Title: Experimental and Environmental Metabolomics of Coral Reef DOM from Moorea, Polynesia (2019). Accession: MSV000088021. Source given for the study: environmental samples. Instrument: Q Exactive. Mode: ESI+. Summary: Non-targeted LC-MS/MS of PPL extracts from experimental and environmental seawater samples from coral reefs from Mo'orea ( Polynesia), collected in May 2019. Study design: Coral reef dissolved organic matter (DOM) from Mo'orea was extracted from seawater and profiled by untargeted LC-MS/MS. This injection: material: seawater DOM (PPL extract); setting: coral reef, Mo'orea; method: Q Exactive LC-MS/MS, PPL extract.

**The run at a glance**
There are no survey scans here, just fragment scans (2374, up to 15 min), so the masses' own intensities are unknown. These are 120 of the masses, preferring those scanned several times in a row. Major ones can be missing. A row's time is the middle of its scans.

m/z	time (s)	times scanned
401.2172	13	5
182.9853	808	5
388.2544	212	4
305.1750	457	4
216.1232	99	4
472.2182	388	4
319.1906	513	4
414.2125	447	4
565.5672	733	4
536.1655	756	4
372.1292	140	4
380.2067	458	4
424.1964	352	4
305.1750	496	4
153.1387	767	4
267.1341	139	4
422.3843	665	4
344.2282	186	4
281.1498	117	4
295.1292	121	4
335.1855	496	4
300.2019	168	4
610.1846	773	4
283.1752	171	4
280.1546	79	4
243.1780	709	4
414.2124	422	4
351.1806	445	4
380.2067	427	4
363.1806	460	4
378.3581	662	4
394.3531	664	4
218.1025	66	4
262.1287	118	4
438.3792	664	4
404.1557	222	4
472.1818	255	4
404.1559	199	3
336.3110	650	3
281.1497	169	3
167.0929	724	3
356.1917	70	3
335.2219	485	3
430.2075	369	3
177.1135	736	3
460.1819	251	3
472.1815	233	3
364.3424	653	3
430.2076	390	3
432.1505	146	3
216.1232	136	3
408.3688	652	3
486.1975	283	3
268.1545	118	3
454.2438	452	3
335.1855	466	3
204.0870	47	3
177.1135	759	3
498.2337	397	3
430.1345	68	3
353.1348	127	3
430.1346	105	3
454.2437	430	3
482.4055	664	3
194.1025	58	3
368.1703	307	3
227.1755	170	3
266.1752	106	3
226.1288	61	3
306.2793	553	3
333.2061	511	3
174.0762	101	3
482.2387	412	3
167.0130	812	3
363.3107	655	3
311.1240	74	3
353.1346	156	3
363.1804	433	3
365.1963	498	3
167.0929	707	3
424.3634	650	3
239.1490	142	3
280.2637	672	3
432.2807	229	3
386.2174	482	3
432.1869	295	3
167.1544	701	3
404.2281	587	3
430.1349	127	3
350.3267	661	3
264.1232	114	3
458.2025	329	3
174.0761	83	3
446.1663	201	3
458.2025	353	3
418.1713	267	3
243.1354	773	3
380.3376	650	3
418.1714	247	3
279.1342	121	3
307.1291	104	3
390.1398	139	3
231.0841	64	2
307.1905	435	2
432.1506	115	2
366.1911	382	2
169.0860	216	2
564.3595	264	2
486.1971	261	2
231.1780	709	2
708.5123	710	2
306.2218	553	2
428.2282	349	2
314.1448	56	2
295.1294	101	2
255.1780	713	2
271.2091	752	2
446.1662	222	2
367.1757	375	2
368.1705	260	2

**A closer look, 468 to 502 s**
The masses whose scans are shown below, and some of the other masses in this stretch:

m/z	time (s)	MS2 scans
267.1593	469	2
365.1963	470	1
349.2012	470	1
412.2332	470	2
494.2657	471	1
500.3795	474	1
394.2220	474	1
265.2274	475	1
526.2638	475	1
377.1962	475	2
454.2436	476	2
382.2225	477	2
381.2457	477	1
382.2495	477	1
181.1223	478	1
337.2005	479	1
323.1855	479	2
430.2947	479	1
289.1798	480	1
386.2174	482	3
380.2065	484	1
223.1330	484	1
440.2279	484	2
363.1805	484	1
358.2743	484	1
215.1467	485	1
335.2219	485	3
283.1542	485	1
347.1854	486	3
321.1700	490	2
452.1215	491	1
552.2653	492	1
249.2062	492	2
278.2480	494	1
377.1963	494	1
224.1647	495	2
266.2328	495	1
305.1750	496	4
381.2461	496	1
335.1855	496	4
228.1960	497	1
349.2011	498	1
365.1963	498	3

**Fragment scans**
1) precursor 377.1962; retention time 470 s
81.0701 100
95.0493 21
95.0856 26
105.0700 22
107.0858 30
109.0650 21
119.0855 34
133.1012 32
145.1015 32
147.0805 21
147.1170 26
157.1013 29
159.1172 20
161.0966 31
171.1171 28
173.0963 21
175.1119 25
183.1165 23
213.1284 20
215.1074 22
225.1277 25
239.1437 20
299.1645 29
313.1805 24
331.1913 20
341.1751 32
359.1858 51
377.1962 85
Composition C21H29O6+; not identified further. (p = 1.00).
Annotated peaks:
  377.1962 precursor
  359.1858 C21H27O5+ (H2O lost)
  341.1751 C21H25O4+ (2 H2O lost)
  331.1913 C20H27O4+ (CH2O2 lost)
  313.1805 C20H25O3+ (CH2O2 + H2O lost)
  299.1645 C19H23O3+ (C2H6O3 lost)
  239.1437 C17H19O+
  225.1277 C16H17O+
  215.1074 C14H15O2+
  213.1284 C15H17O+
  183.1165 C14H15+
  175.1119 C12H15O+
  173.0963 C12H13O+
  171.1171 C13H15+
  161.0966 C11H13O+
  159.1172 C12H15+
  157.1013 C12H13+
  147.1170 C11H15+
  147.0805 C10H11O+
  145.1015 C11H13+
  133.1012 C10H13+
  119.0855 C9H11+
  109.0650 C7H9O+
  107.0858 C8H11+
  105.0700 C8H9+
  95.0856 C7H11+
  95.0493 C6H7O+
  81.0701 C6H9+

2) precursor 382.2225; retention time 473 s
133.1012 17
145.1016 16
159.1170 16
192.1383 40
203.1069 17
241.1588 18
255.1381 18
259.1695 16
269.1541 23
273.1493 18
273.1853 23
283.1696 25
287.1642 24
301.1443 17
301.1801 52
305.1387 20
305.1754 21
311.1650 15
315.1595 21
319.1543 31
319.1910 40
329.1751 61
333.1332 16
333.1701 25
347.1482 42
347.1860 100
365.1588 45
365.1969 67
Composition C20H32NO6+; not identified further. (p = 1.00).
Annotated peaks:
  365.1969 C20H29O6+ (NH3 lost)
  347.1860 C20H27O5+ (H2O + NH3 lost)
  333.1701 C19H25O5+
  329.1751 C20H25O4+ (2 H2O + NH3 lost)
  319.1910 C19H27O4+ (CH5NO2 lost)
  319.1543 C18H23O5+
  315.1595 C19H23O4+
  311.1650 C20H23O3+
  305.1754 C18H25O4+ (C2H7NO2 lost)
  305.1387 C17H21O5+
  301.1801 C19H25O3+
  301.1443 C18H21O4+
  287.1642 C18H23O3+
  283.1696 C19H23O2+
  273.1853 C18H25O2+
  273.1493 C17H21O3+
  269.1541 C18H21O2+
  259.1695 C17H23O2+
  255.1381 C17H19O2+
  241.1588 C17H21O+
  203.1069 C13H15O2+
  192.1383 C12H18NO+
  159.1170 C12H15+
  145.1016 C11H13+
  133.1012 C10H13+

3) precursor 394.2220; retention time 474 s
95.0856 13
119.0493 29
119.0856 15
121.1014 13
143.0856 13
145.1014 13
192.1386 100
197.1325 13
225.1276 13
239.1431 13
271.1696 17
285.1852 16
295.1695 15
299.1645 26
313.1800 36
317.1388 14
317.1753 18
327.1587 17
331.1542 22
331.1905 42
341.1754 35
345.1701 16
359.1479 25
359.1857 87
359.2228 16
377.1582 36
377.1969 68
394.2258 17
Composition C21H32NO6+; not identified further. (p = 0.97).
Annotated peaks:
  394.2258 precursor
  377.1969 C21H29O6+ (NH3 lost)
  359.1857 C21H27O5+ (H2O + NH3 lost)
  345.1701 C20H25O5+
  341.1754 C21H25O4+ (2 H2O + NH3 lost)
  331.1905 C20H27O4+ (CH5NO2 lost)
  331.1542 C19H23O5+
  327.1587 C20H23O4+
  317.1753 C19H25O4+ (C2H7NO2 lost)
  317.1388 C18H21O5+
  313.1800 C20H25O3+
  299.1645 C19H23O3+
  295.1695 C20H23O2+
  285.1852 C19H25O2+
  271.1696 C18H23O2+
  197.1325 C15H17+
  192.1386 C12H18NO+
  145.1014 C11H13+
  143.0856 C11H11+
  121.1014 C9H13+
  119.0856 C9H11+
  119.0493 C8H7O+
  95.0856 C7H11+

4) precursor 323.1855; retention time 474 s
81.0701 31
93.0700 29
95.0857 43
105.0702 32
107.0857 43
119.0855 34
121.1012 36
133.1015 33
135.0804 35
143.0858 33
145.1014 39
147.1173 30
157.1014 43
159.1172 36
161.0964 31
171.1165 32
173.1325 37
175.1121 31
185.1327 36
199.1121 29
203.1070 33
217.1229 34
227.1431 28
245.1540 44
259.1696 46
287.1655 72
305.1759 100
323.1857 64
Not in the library, but it fragments like Verrucarol (CC1=CC2OC3CC(O)C(C)(C2(CO)CC1)C31CO1) offset by +56.0262 = +C3H4O. So [M+H]+ of C18H26O5. The scaffold is a hypothesis.
Annotated peaks:
  323.1857 precursor
  305.1759 C18H25O4+ (H2O lost)
  259.1696 C17H23O2+ (CH2O2 + H2O lost)
  245.1540 C16H21O2+ (C2H6O3 lost)
  227.1431 C16H19O+
  217.1229 C14H17O2+
  203.1070 C13H15O2+
  185.1327 C14H17+
  175.1121 C12H15O+
  171.1165 C13H15+
  161.0964 C11H13O+
  159.1172 C12H15+
  157.1014 C12H13+
  147.1173 C11H15+
  145.1014 C11H13+
  143.0858 C11H11+
  135.0804 C9H11O+
  133.1015 C10H13+
  121.1012 C9H13+
  119.0855 C9H11+
  107.0857 C8H11+
  105.0702 C8H9+
  95.0857 C7H11+
  93.0700 C7H9+
  81.0701 C6H9+

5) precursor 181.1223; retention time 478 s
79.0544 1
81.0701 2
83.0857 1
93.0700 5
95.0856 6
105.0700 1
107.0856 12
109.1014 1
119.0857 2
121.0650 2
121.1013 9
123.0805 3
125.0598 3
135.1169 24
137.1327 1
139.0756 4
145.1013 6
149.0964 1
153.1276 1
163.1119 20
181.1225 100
Dihydroactinidiolide, C11H16O2, [M+H]+, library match (level 2). SMILES O1C(=O)C=C2C(C)(C)CCCC12C Isomers are not excluded. Belongs to Organoheterocyclic compounds / Benzofurans.
Annotated peaks:
  181.1225 precursor
  163.1119 C11H15O+ (H2O lost)
  153.1276 C10H17O+ (CO lost)
  145.1013 C11H13+ (2 H2O lost)
  139.0756 C8H11O2+ (C3H6 lost)
  137.1327 C10H17+ (CO2 lost)
  135.1169 C10H15+ (CH2O2 lost)
  125.0598 C7H9O2+ (C4H8 lost)
  123.0805 C8H11O+ (C3H6O lost)
  121.1013 C9H13+ (C2H4O2 lost)
  121.0650 C8H9O+ (C3H8O lost)
  119.0857 C9H11+ (C2H6O2 lost)
  109.1014 C8H13+ (C3H4O2 lost)
  107.0856 C8H11+ (C3H6O2 lost)
  105.0700 C8H9+ (C3H8O2 lost)
  95.0856 C7H11+ (C4H6O2 lost)
  93.0700 C7H9+ (C4H8O2 lost)
  83.0857 C6H11+ (C5H6O2 lost)
  81.0701 C6H9+
  79.0544 C6H7+

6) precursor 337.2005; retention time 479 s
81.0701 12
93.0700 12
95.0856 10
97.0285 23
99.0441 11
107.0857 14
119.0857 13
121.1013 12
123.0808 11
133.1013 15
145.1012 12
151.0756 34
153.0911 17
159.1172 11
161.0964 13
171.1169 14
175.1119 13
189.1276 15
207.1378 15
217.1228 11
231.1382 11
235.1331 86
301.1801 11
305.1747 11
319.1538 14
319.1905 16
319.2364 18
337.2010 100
Composition C19H29O5+; not identified further. (p = 1.00).
Annotated peaks:
  337.2010 precursor
  319.1905 C19H27O4+ (H2O lost)
  305.1747 C18H25O4+ (CH4O lost)
  301.1801 C19H25O3+ (2 H2O lost)
  235.1331 C14H19O3+
  231.1382 C15H19O2+
  217.1228 C14H17O2+
  207.1378 C13H19O2+
  189.1276 C13H17O+
  175.1119 C12H15O+
  171.1169 C13H15+
  161.0964 C11H13O+
  159.1172 C12H15+
  153.0911 C9H13O2+
  151.0756 C9H11O2+
  145.1012 C11H13+
  133.1013 C10H13+
  123.0808 C8H11O+
  121.1013 C9H13+
  119.0857 C9H11+
  107.0857 C8H11+
  99.0441 C5H7O2+
  97.0285 C5H5O2+
  95.0856 C7H11+
  93.0700 C7H9+
  81.0701 C6H9+

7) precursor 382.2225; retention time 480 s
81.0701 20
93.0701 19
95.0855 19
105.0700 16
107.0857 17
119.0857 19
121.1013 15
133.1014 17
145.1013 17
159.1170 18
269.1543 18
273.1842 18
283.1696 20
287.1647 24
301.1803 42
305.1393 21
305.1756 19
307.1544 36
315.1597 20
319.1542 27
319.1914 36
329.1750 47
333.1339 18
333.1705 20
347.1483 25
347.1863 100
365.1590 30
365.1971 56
Likely formula C20H28O6 ([M+NH4]+, ion C20H32NO6+). (p = 0.99).
Annotated peaks:
  365.1971 C20H29O6+ (NH3 lost)
  347.1863 C20H27O5+ (H2O + NH3 lost)
  333.1705 C19H25O5+
  329.1750 C20H25O4+ (2 H2O + NH3 lost)
  319.1914 C19H27O4+ (CH5NO2 lost)
  319.1542 C18H23O5+
  315.1597 C19H23O4+
  307.1544 C17H23O5+ (C3H9NO lost)
  305.1756 C18H25O4+ (C2H7NO2 lost)
  305.1393 C17H21O5+
  301.1803 C19H25O3+
  287.1647 C18H23O3+
  283.1696 C19H23O2+
  269.1543 C18H21O2+
  159.1170 C12H15+
  145.1013 C11H13+
  133.1014 C10H13+
  121.1013 C9H13+
  119.0857 C9H11+
  107.0857 C8H11+
  105.0700 C8H9+
  95.0855 C7H11+
  93.0701 C7H9+
  81.0701 C6H9+

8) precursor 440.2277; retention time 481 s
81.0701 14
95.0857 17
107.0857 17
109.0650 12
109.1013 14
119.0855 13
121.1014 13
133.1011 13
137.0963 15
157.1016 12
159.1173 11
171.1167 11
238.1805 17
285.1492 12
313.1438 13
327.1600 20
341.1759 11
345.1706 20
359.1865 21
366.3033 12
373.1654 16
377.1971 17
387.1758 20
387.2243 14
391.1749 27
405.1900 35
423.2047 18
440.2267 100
Composition C22H34NO8+; not identified further. (p = 1.00).
Annotated peaks:
  440.2267 precursor
  405.1900 C22H29O7+ (H2O + NH3 lost)
  391.1749 C21H27O7+
  377.1971 C21H29O6+ (CH5NO2 lost)
  373.1654 C21H25O6+
  359.1865 C21H27O5+
  345.1706 C20H25O5+
  341.1759 C21H25O4+
  327.1600 C20H23O4+
  313.1438 C19H21O4+
  238.1805 C14H24NO2+
  171.1167 C13H15+
  159.1173 C12H15+
  157.1016 C12H13+
  137.0963 C9H13O+
  133.1011 C10H13+
  121.1014 C9H13+
  119.0855 C9H11+
  109.1013 C8H13+
  109.0650 C7H9O+
  107.0857 C8H11+
  95.0857 C7H11+
  81.0701 C6H9+

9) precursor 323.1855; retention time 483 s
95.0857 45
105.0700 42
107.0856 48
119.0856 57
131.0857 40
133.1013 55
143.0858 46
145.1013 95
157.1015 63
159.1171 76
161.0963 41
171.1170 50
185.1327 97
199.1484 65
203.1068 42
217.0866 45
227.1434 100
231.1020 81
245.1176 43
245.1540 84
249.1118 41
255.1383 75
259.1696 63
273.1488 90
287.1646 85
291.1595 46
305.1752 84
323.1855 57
Composition C18H27O5+; not identified further. (p = 1.00).
Annotated peaks:
  323.1855 precursor
  305.1752 C18H25O4+ (H2O lost)
  291.1595 C17H23O4+ (CH4O lost)
  287.1646 C18H23O3+ (2 H2O lost)
  273.1488 C17H21O3+
  259.1696 C17H23O2+ (CH2O2 + H2O lost)
  255.1383 C17H19O2+
  249.1118 C14H17O4+ (C4H10O lost)
  245.1540 C16H21O2+ (C2H6O3 lost)
  245.1176 C15H17O3+
  227.1434 C16H19O+
  203.1068 C13H15O2+
  199.1484 C15H19+
  185.1327 C14H17+
  171.1170 C13H15+
  161.0963 C11H13O+
  159.1171 C12H15+
  157.1015 C12H13+
  145.1013 C11H13+
  143.0858 C11H11+
  133.1013 C10H13+
  131.0857 C10H11+
  119.0856 C9H11+
  107.0856 C8H11+
  105.0700 C8H9+
  95.0857 C7H11+

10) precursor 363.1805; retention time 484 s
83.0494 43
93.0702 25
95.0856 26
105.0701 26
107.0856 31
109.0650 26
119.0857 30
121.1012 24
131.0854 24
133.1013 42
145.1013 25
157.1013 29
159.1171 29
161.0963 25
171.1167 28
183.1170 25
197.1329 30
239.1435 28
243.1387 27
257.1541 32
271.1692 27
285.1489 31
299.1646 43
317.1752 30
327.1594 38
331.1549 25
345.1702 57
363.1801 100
Composition C20H27O6+; not identified further. (p = 1.00).
Annotated peaks:
  363.1801 precursor
  345.1702 C20H25O5+ (H2O lost)
  331.1549 C19H23O5+ (CH4O lost)
  327.1594 C20H23O4+ (2 H2O lost)
  317.1752 C19H25O4+ (CH2O2 lost)
  299.1646 C19H23O3+ (CH2O2 + H2O lost)
  285.1489 C18H21O3+ (C2H6O3 lost)
  271.1692 C18H23O2+ (C2H4O4 lost)
  257.1541 C17H21O2+
  243.1387 C16H19O2+
  239.1435 C17H19O+
  197.1329 C15H17+
  183.1170 C14H15+
  171.1167 C13H15+
  161.0963 C11H13O+
  159.1171 C12H15+
  157.1013 C12H13+
  145.1013 C11H13+
  133.1013 C10H13+
  131.0854 C10H11+
  121.1012 C9H13+
  119.0857 C9H11+
  109.0650 C7H9O+
  107.0856 C8H11+
  105.0701 C8H9+
  95.0856 C7H11+
  93.0702 C7H9+
  83.0494 C5H7O+

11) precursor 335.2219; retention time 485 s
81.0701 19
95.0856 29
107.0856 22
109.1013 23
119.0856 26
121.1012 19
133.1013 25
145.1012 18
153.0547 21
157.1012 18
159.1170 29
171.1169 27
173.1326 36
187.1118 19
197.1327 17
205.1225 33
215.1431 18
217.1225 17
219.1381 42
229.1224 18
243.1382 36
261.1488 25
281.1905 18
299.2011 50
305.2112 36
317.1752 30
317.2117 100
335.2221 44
Composition C20H31O4+; not identified further. (p = 1.00).
Annotated peaks:
  335.2221 precursor
  317.2117 C20H29O3+ (H2O lost)
  305.2112 C19H29O3+ (CH2O lost)
  299.2011 C20H27O2+ (2 H2O lost)
  281.1905 C20H25O+ (3 H2O lost)
  261.1488 C16H21O3+ (C4H10O lost)
  219.1381 C14H19O2+
  217.1225 C14H17O2+
  215.1431 C15H19O+
  205.1225 C13H17O2+
  187.1118 C13H15O+
  173.1326 C13H17+
  171.1169 C13H15+
  159.1170 C12H15+
  157.1012 C12H13+
  153.0547 C8H9O3+
  145.1012 C11H13+
  133.1013 C10H13+
  121.1012 C9H13+
  119.0856 C9H11+
  109.1013 C8H13+
  107.0856 C8H11+
  95.0856 C7H11+
  81.0701 C6H9+

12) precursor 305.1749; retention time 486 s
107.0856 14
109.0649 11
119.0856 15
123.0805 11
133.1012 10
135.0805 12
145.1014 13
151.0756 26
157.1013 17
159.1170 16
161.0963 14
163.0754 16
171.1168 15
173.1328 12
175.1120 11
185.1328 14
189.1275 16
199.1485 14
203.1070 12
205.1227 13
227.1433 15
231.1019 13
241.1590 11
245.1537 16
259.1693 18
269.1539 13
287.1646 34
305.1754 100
Composition C18H25O4+; not identified further. (p = 1.00).
Annotated peaks:
  305.1754 precursor
  287.1646 C18H23O3+ (H2O lost)
  269.1539 C18H21O2+ (2 H2O lost)
  259.1693 C17H23O2+ (CH2O2 lost)
  245.1537 C16H21O2+ (C2H4O2 lost)
  241.1590 C17H21O+ (CH2O2 + H2O lost)
  231.1019 C14H15O3+ (C4H10O lost)
  227.1433 C16H19O+ (C2H6O3 lost)
  205.1227 C13H17O2+
  203.1070 C13H15O2+
  199.1485 C15H19+
  189.1275 C13H17O+
  185.1328 C14H17+
  175.1120 C12H15O+
  173.1328 C13H17+
  171.1168 C13H15+
  163.0754 C10H11O2+
  161.0963 C11H13O+
  159.1170 C12H15+
  157.1013 C12H13+
  151.0756 C9H11O2+
  145.1014 C11H13+
  135.0805 C9H11O+
  133.1012 C10H13+
  123.0805 C8H11O+
  119.0856 C9H11+
  109.0649 C7H9O+
  107.0856 C8H11+

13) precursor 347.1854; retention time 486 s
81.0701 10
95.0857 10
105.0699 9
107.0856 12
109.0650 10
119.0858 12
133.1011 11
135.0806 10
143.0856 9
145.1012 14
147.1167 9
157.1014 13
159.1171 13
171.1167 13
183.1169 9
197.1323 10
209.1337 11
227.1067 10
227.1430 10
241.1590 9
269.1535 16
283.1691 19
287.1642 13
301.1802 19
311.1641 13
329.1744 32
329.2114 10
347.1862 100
Composition C20H27O5+; not identified further. (p = 1.00).
Annotated peaks:
  347.1862 precursor
  329.1744 C20H25O4+ (H2O lost)
  311.1641 C20H23O3+ (2 H2O lost)
  301.1802 C19H25O3+ (CH2O2 lost)
  287.1642 C18H23O3+ (C2H4O2 lost)
  283.1691 C19H23O2+ (CH2O2 + H2O lost)
  269.1535 C18H21O2+ (C2H6O3 lost)
  241.1590 C17H21O+
  227.1430 C16H19O+
  227.1067 C15H15O2+
  209.1337 C16H17+
  197.1323 C15H17+
  183.1169 C14H15+
  171.1167 C13H15+
  159.1171 C12H15+
  157.1014 C12H13+
  147.1167 C11H15+
  145.1012 C11H13+
  143.0856 C11H11+
  135.0806 C9H11O+
  133.1011 C10H13+
  119.0858 C9H11+
  109.0650 C7H9O+
  107.0856 C8H11+
  105.0699 C8H9+
  95.0857 C7H11+
  81.0701 C6H9+

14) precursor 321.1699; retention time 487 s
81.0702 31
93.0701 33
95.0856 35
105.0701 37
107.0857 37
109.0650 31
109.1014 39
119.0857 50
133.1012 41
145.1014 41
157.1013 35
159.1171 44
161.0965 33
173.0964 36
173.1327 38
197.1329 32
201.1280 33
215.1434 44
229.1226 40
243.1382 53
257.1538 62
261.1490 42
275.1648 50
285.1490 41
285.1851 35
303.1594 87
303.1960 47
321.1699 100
Likely formula C18H24O5 ([M+H]+, ion C18H25O5+). (p = 0.90).
Annotated peaks:
  321.1699 precursor
  303.1594 C18H23O4+ (H2O lost)
  285.1490 C18H21O3+ (2 H2O lost)
  275.1648 C17H23O3+ (CH2O2 lost)
  261.1490 C16H21O3+ (C2H4O2 lost)
  257.1538 C17H21O2+ (CH2O2 + H2O lost)
  243.1382 C16H19O2+ (C2H6O3 lost)
  229.1226 C15H17O2+ (C3H8O3 lost)
  215.1434 C15H19O+
  201.1280 C14H17O+
  197.1329 C15H17+
  173.1327 C13H17+
  173.0964 C12H13O+
  161.0965 C11H13O+
  159.1171 C12H15+
  157.1013 C12H13+
  145.1014 C11H13+
  133.1012 C10H13+
  119.0857 C9H11+
  109.1014 C8H13+
  109.0650 C7H9O+
  107.0857 C8H11+
  105.0701 C8H9+
  95.0856 C7H11+
  93.0701 C7H9+
  81.0702 C6H9+

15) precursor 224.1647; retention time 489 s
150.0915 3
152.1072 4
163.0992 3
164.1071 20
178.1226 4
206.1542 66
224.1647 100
Composition C13H22NO2+; not identified further. (p = 1.00).
Annotated peaks:
  224.1647 precursor
  206.1542 C13H20NO+ (H2O lost)
  178.1226 C11H16NO+ (C2H6O lost)
  164.1071 C10H14NO+ (C3H8O lost)
  152.1072 C9H14NO+ (C4H8O lost)
  150.0915 C9H12NO+ (C4H10O lost)

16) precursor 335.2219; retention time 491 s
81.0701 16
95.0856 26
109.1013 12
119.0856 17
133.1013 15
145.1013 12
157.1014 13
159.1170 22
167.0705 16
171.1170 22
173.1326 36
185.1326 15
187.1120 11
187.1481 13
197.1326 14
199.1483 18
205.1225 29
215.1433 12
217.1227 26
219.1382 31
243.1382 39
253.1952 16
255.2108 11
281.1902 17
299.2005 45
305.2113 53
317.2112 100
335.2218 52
Likely formula C20H30O4 ([M+H]+, ion C20H31O4+). (p = 0.83).
Annotated peaks:
  335.2218 precursor
  317.2112 C20H29O3+ (H2O lost)
  305.2113 C19H29O3+ (CH2O lost)
  299.2005 C20H27O2+ (2 H2O lost)
  281.1902 C20H25O+ (3 H2O lost)
  255.2108 C19H27+ (CH4O4 lost)
  253.1952 C19H25+
  219.1382 C14H19O2+
  217.1227 C14H17O2+
  215.1433 C15H19O+
  205.1225 C13H17O2+
  199.1483 C15H19+
  187.1481 C14H19+
  187.1120 C13H15O+
  185.1326 C14H17+
  173.1326 C13H17+
  171.1170 C13H15+
  167.0705 C9H11O3+
  159.1170 C12H15+
  157.1014 C12H13+
  145.1013 C11H13+
  133.1013 C10H13+
  119.0856 C9H11+
  109.1013 C8H13+
  95.0856 C7H11+
  81.0701 C6H9+

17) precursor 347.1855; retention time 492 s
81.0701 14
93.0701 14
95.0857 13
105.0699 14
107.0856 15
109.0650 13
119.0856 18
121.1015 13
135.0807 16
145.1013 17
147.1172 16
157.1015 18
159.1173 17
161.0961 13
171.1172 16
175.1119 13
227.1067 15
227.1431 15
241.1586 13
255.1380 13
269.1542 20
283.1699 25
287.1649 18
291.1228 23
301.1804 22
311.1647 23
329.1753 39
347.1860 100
Composition C20H27O5+; not identified further. (p = 1.00).
Annotated peaks:
  347.1860 precursor
  329.1753 C20H25O4+ (H2O lost)
  311.1647 C20H23O3+ (2 H2O lost)
  301.1804 C19H25O3+ (CH2O2 lost)
  291.1228 C16H19O5+ (C4H8 lost)
  287.1649 C18H23O3+ (C2H4O2 lost)
  283.1699 C19H23O2+ (CH2O2 + H2O lost)
  269.1542 C18H21O2+ (C2H6O3 lost)
  255.1380 C17H19O2+ (C3H8O3 lost)
  241.1586 C17H21O+
  227.1431 C16H19O+
  227.1067 C15H15O2+
  175.1119 C12H15O+
  171.1172 C13H15+
  161.0961 C11H13O+
  159.1173 C12H15+
  157.1015 C12H13+
  147.1172 C11H15+
  145.1013 C11H13+
  135.0807 C9H11O+
  121.1015 C9H13+
  119.0856 C9H11+
  109.0650 C7H9O+
  107.0856 C8H11+
  105.0699 C8H9+
  95.0857 C7H11+
  93.0701 C7H9+
  81.0701 C6H9+

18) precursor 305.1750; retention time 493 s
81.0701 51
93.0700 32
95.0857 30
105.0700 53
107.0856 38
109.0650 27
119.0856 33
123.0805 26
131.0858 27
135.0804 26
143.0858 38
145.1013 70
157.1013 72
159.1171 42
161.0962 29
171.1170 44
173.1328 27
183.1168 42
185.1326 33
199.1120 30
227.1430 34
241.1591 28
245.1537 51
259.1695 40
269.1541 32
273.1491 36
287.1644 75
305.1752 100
Composition C18H25O4+; not identified further. (p = 1.00).
Annotated peaks:
  305.1752 precursor
  287.1644 C18H23O3+ (H2O lost)
  273.1491 C17H21O3+ (CH4O lost)
  269.1541 C18H21O2+ (2 H2O lost)
  259.1695 C17H23O2+ (CH2O2 lost)
  245.1537 C16H21O2+ (C2H4O2 lost)
  241.1591 C17H21O+ (CH2O2 + H2O lost)
  227.1430 C16H19O+ (C2H6O3 lost)
  199.1120 C14H15O+
  185.1326 C14H17+
  183.1168 C14H15+
  173.1328 C13H17+
  171.1170 C13H15+
  161.0962 C11H13O+
  159.1171 C12H15+
  157.1013 C12H13+
  145.1013 C11H13+
  143.0858 C11H11+
  135.0804 C9H11O+
  131.0858 C10H11+
  123.0805 C8H11O+
  119.0856 C9H11+
  109.0650 C7H9O+
  107.0856 C8H11+
  105.0700 C8H9+
  95.0857 C7H11+
  93.0700 C7H9+
  81.0701 C6H9+

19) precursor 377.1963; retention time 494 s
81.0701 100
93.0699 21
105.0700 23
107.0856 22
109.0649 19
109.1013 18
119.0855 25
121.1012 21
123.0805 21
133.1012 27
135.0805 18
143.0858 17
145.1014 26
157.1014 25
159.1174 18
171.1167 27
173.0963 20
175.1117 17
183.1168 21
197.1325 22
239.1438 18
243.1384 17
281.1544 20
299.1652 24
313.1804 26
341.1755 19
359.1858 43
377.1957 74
Composition C21H29O6+; not identified further. (p = 1.00).
Annotated peaks:
  377.1957 precursor
  359.1858 C21H27O5+ (H2O lost)
  341.1755 C21H25O4+ (2 H2O lost)
  313.1804 C20H25O3+ (CH2O2 + H2O lost)
  299.1652 C19H23O3+ (C2H6O3 lost)
  281.1544 C19H21O2+
  243.1384 C16H19O2+
  239.1438 C17H19O+
  197.1325 C15H17+
  183.1168 C14H15+
  175.1117 C12H15O+
  173.0963 C12H13O+
  171.1167 C13H15+
  159.1174 C12H15+
  157.1014 C12H13+
  145.1014 C11H13+
  143.0858 C11H11+
  135.0805 C9H11O+
  133.1012 C10H13+
  123.0805 C8H11O+
  121.1012 C9H13+
  119.0855 C9H11+
  109.1013 C8H13+
  109.0649 C7H9O+
  107.0856 C8H11+
  105.0700 C8H9+
  93.0699 C7H9+
  81.0701 C6H9+

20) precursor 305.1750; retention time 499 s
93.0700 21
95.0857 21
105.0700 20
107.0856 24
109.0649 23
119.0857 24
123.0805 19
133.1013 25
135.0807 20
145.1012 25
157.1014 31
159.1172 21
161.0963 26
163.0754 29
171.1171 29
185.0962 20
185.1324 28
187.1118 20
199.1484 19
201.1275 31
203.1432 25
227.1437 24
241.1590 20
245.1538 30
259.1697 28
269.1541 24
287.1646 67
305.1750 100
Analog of parthenolide (C=C1C(=O)OC2C1CCC(C)=CCCC1(C)OC21); mass difference +56.0262, +C3H4O. That gives C18H24O4 ([M+H]+). The formula is firmer than the structure.
Annotated peaks:
  305.1750 precursor
  287.1646 C18H23O3+ (H2O lost)
  269.1541 C18H21O2+ (2 H2O lost)
  259.1697 C17H23O2+ (CH2O2 lost)
  245.1538 C16H21O2+ (C2H4O2 lost)
  241.1590 C17H21O+ (CH2O2 + H2O lost)
  227.1437 C16H19O+ (C2H6O3 lost)
  203.1432 C14H19O+
  201.1275 C14H17O+
  187.1118 C13H15O+
  185.1324 C14H17+
  185.0962 C13H13O+
  171.1171 C13H15+
  161.0963 C11H13O+
  159.1172 C12H15+
  157.1014 C12H13+
  145.1012 C11H13+
  135.0807 C9H11O+
  133.1013 C10H13+
  123.0805 C8H11O+
  119.0857 C9H11+
  109.0649 C7H9O+
  107.0856 C8H11+
  105.0700 C8H9+
  95.0857 C7H11+
  93.0700 C7H9+

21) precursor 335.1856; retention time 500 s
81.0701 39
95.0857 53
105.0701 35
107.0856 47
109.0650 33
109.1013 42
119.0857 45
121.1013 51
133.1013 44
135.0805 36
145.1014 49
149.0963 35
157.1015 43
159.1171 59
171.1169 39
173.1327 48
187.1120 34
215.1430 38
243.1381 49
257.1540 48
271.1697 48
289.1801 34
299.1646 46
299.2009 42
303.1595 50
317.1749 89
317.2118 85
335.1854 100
Composition C19H27O5+; not identified further. (p = 1.00).
Annotated peaks:
  335.1854 precursor
  317.1749 C19H25O4+ (H2O lost)
  303.1595 C18H23O4+ (CH4O lost)
  299.1646 C19H23O3+ (2 H2O lost)
  289.1801 C18H25O3+ (CH2O2 lost)
  271.1697 C18H23O2+ (CH2O2 + H2O lost)
  257.1540 C17H21O2+ (C2H6O3 lost)
  243.1381 C16H19O2+ (C3H8O3 lost)
  215.1430 C15H19O+
  187.1120 C13H15O+
  173.1327 C13H17+
  171.1169 C13H15+
  159.1171 C12H15+
  157.1015 C12H13+
  149.0963 C10H13O+
  145.1014 C11H13+
  135.0805 C9H11O+
  133.1013 C10H13+
  121.1013 C9H13+
  119.0857 C9H11+
  109.1013 C8H13+
  109.0650 C7H9O+
  107.0856 C8H11+
  105.0701 C8H9+
  95.0857 C7H11+
  81.0701 C6H9+

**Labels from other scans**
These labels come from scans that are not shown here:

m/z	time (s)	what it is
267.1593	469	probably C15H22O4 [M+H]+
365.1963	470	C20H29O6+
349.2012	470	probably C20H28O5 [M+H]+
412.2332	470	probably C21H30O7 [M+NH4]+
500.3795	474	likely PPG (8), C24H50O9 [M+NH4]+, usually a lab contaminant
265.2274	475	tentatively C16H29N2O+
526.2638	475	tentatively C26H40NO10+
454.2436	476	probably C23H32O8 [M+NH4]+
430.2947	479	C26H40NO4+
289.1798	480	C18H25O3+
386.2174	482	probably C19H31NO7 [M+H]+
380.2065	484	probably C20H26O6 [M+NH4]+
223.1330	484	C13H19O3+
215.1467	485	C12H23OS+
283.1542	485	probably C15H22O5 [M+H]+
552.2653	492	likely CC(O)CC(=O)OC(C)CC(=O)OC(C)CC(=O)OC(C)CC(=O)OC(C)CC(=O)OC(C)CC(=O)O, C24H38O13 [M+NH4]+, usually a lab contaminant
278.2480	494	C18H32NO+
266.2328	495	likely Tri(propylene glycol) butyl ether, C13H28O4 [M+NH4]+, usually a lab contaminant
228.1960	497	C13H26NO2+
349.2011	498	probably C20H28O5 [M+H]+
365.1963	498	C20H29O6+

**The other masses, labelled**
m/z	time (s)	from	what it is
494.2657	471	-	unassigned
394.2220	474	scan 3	C21H32NO6+
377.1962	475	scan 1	C21H29O6+
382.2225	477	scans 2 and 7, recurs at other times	probably C20H28O6 [M+NH4]+ (perhaps background, or a peak's tail)
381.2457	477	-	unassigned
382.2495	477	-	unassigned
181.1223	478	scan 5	putatively Dihydroactinidiolide, C11H16O2 [M+H]+
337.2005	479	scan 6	C19H29O5+
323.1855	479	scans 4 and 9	probably C18H26O5 [M+H]+
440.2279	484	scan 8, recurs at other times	C22H34NO8+ (perhaps background, or a peak's tail)
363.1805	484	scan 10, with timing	probably [M+H]+ of the molecule that gives 380.2065 (C20H26O6)
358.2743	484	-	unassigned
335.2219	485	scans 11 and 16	probably C20H30O4 [M+H]+
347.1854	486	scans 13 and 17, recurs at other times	C20H27O5+ (perhaps background, or a peak's tail)
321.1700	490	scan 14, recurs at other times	probably C18H24O5 [M+H]+ (perhaps background, or a peak's tail)
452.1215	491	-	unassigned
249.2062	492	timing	probably [M+H]+ of the molecule that gives 266.2328 (likely Tri(propylene glycol) butyl ether), usually a lab contaminant
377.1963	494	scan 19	C21H29O6+
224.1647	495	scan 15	C13H22NO2+
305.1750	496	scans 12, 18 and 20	probably C18H24O4 [M+H]+
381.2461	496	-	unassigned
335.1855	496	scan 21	C19H27O5+

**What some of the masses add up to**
- At 484 s, 2 masses probably come from one molecule, C20H26O6: 380.2065 [M+NH4]+ and 363.1805 [M+H]+.
- At 495 s, 2 masses probably come from one molecule, likely Tri(propylene glycol) butyl ether (C13H28O4), usually a lab contaminant: 266.2328 [M+NH4]+ and 249.2062 [M+H]+.